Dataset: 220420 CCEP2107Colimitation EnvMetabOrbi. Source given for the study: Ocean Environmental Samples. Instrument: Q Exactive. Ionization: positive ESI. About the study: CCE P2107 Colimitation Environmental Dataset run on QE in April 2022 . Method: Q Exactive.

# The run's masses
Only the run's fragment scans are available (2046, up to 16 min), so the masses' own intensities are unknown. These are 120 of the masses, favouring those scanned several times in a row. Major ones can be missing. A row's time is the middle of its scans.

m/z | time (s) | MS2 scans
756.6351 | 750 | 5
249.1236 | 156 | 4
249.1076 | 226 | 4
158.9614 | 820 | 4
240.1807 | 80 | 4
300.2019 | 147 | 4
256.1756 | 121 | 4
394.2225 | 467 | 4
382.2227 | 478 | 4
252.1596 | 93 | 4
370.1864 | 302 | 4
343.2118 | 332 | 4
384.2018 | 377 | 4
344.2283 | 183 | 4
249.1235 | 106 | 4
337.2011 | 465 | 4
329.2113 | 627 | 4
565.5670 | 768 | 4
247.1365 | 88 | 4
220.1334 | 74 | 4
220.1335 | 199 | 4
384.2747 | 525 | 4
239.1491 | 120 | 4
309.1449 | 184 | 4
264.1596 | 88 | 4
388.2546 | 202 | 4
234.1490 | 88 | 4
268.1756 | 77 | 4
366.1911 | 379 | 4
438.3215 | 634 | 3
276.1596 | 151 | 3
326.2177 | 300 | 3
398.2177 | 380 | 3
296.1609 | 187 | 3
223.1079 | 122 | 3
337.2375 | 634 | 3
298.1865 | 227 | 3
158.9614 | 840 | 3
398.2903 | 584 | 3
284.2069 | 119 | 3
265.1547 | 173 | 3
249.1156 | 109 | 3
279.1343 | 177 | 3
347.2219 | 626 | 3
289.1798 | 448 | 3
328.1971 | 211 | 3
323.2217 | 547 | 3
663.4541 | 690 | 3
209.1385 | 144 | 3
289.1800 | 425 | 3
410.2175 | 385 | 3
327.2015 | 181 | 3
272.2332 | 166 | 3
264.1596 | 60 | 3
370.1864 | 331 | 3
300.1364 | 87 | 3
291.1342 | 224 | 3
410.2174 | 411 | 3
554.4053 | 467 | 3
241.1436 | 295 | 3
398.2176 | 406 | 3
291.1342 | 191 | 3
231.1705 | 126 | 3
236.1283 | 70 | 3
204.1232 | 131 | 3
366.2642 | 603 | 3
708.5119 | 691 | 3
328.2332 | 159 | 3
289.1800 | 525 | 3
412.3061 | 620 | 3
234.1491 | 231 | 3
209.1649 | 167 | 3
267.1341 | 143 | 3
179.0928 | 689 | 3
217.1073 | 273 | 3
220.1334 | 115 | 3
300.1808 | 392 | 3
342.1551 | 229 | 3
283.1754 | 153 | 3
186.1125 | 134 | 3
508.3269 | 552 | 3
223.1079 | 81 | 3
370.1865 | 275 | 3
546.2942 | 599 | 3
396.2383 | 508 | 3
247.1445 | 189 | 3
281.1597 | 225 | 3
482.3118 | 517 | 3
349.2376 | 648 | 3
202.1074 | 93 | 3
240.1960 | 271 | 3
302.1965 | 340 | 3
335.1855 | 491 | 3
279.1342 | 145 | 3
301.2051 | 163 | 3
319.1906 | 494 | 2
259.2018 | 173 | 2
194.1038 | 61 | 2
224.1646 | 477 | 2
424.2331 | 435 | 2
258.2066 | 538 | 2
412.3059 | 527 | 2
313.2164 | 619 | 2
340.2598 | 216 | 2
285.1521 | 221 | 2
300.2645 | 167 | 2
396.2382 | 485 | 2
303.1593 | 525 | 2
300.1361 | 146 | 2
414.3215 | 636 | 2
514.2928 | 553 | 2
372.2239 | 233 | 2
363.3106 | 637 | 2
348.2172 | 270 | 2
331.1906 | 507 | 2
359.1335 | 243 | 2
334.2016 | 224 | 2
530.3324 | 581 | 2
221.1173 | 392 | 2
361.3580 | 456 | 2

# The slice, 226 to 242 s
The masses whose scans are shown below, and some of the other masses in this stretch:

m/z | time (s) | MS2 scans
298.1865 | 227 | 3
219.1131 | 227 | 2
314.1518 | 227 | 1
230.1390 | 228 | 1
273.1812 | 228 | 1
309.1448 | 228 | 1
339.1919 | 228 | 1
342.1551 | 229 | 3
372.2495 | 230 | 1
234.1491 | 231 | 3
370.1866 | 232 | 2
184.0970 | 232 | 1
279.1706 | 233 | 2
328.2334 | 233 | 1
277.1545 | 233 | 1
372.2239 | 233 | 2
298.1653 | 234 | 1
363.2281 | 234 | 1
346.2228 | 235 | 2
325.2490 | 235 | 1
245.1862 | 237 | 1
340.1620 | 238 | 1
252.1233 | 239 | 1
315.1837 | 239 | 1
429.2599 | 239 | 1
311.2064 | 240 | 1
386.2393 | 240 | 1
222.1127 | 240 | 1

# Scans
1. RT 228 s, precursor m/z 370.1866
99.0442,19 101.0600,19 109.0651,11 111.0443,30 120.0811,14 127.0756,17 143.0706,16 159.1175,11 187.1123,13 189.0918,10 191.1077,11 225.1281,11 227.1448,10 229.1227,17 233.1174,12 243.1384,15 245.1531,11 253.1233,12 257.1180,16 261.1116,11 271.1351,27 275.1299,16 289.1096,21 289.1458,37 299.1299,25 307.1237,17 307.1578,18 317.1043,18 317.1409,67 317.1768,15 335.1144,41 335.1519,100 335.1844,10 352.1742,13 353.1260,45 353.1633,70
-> Composition C18H28NO7+; not identified further. This scan alone may not settle the call.

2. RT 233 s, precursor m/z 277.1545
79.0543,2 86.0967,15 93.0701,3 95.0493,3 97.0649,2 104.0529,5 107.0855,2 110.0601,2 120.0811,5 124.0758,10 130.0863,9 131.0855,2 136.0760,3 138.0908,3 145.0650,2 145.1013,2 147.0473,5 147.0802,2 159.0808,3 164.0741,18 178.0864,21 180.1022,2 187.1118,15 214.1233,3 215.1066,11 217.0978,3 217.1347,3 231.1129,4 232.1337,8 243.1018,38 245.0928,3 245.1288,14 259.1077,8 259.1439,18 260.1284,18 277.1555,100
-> Tentative composition C15H21N2O3+. This scan alone may not settle the call.

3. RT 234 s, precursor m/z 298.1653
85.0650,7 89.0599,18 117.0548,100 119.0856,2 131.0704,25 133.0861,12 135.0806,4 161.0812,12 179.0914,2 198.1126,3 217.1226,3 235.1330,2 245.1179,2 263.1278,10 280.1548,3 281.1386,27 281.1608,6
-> Composition C15H24NO5+; not identified further.

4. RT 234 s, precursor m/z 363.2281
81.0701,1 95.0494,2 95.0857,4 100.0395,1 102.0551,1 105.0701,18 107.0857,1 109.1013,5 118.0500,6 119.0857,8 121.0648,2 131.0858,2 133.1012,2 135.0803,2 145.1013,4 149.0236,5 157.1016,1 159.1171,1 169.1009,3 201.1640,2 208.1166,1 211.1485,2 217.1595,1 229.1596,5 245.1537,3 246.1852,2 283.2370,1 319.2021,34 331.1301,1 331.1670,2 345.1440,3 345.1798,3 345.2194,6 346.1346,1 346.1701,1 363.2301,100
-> Composition C20H31N2O4+; not identified further.

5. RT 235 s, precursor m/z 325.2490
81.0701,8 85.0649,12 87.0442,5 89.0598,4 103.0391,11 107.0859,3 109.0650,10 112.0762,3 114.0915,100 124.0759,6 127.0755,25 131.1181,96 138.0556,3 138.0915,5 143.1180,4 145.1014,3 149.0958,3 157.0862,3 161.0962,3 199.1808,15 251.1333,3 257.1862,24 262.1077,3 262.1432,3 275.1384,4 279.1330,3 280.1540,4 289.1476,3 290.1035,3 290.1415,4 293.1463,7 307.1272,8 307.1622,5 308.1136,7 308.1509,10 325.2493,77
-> Composition C18H33N2O3+; not identified further.

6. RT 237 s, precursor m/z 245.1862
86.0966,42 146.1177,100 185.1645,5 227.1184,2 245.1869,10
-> Likely formula C12H24N2O3 ([M+H]+, ion C12H25N2O3+).
Candidates for C12H24N2O3 [M+H]+, with the chance of each: COC(=O)C(CC(C)C)NC(=O)C(N)C(C)C, p=12% | none of these, p=88%

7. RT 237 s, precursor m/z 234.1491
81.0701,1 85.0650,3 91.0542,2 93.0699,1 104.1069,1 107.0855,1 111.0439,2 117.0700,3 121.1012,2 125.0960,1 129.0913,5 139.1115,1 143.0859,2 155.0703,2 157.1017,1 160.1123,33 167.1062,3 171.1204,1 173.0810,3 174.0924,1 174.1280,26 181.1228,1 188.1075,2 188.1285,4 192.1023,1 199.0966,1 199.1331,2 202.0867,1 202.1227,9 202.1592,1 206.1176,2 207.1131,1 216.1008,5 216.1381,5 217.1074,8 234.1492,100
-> Composition C14H20NO2+; not identified further.

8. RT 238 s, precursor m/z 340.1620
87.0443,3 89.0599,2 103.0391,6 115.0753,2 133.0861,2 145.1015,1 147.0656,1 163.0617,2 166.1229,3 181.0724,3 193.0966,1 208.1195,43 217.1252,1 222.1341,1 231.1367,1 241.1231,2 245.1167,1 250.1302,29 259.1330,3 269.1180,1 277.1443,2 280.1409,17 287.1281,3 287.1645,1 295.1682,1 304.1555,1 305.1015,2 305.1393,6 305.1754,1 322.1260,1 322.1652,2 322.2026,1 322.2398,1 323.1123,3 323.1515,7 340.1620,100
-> Mass differences fit C2H4O2 to 280.1409, C5H8O4 to 208.1195. Low-mass fragments fit 166.1229 C10H16NO+, 103.0391 C4H7O3+, 87.0443 C4H7O2+.

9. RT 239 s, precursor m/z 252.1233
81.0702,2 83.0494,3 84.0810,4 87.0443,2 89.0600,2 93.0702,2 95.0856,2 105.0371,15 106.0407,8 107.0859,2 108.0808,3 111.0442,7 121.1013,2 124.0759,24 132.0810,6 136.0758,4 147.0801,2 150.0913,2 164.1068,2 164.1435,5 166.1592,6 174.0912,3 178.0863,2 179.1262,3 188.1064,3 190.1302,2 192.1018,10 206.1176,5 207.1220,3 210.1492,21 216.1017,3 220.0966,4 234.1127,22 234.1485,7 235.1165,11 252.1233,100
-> Composition C13H18NO4+; not identified further.

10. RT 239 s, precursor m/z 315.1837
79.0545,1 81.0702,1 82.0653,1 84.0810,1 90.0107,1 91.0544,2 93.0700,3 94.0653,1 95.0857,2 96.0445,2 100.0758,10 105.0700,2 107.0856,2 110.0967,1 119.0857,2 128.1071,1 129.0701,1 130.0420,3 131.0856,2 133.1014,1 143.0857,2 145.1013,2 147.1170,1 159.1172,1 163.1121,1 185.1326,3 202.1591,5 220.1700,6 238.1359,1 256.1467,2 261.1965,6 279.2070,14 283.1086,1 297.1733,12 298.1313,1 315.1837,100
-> Ranked ion formulas (unconfirmed): C16H28ClN2O2+ 0.19. Mass differences fit H2O to 297.1733, HCl to 279.2070. Low-mass fragments fit 143.0857 C11H11+, 105.0700 C8H9+, 100.0758 C5H10NO+, 93.0700 C7H9+, 91.0544 C7H7+. Possible markers: 91.0544 (benzyl or tropylium).

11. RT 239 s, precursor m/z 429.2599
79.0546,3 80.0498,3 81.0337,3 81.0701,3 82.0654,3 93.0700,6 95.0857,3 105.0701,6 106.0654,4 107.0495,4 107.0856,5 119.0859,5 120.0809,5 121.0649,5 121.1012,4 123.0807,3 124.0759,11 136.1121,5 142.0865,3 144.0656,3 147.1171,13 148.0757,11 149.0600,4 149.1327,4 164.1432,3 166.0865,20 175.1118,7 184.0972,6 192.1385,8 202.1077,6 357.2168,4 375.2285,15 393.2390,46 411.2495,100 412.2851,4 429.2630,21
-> Likely formula C21H36N2O7 ([M+H]+, ion C21H37N2O7+).

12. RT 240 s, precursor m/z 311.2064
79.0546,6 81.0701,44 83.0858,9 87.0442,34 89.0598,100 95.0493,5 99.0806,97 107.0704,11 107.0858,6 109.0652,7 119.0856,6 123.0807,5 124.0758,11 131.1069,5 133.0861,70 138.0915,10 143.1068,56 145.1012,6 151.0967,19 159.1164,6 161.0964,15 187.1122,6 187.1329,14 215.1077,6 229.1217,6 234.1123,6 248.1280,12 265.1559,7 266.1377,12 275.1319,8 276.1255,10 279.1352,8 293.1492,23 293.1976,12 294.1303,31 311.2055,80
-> Likely formula C14H30O7 ([M+H]+, ion C14H31O7+).

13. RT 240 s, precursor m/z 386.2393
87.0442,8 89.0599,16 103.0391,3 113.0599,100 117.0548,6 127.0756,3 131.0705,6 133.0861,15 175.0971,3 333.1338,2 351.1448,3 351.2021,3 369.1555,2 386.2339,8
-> Likely formula C16H32O9 ([M+NH4]+, ion C16H36NO9+).

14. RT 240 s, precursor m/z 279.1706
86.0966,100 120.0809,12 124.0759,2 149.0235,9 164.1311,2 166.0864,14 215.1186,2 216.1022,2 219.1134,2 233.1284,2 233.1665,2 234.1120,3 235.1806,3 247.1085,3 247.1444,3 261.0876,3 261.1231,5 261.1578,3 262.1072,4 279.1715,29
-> [M+H]+ of C15H22N2O3. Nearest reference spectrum H-Leu-Phe-OH, CC(C)CC(N)C(=O)NC(Cc1ccccc1)C(=O)O; the fit is partial, so an isomer is as likely.

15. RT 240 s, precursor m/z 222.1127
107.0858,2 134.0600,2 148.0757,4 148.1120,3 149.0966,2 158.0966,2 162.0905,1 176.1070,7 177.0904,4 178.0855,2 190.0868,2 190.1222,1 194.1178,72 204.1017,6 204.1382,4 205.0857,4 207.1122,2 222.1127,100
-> Composition C12H16NO3+; not identified further.

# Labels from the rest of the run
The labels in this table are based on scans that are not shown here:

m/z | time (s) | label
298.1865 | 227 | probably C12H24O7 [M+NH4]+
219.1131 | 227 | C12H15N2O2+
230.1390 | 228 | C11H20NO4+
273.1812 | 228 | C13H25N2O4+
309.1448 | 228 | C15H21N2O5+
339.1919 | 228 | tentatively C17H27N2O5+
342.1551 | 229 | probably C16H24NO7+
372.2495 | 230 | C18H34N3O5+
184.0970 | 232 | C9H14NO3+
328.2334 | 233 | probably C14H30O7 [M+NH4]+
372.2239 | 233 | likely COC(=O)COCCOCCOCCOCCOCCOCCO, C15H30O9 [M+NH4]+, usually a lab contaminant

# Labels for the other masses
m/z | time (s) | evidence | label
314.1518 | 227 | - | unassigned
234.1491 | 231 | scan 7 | C14H20NO2+
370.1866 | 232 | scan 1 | probably C18H28NO7+
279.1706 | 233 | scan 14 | tentatively H-Leu-Phe-OH or an isomer, C15H22N2O3 [M+H]+
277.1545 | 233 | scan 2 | tentatively C15H21N2O3+
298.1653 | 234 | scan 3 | C15H24NO5+
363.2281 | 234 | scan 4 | C20H31N2O4+
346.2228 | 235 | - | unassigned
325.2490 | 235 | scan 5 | C18H33N2O3+
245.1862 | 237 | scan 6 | probably C12H24N2O3 [M+H]+
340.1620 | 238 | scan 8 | unassigned
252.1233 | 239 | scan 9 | C13H18NO4+
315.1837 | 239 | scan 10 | unassigned
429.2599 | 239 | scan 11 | probably C21H36N2O7 [M+H]+
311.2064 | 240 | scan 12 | probably C14H30O7 [M+H]+, in a PEG-type series, so probably a contaminant
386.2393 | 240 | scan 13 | probably C16H32O9 [M+NH4]+
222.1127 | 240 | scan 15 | C12H16NO3+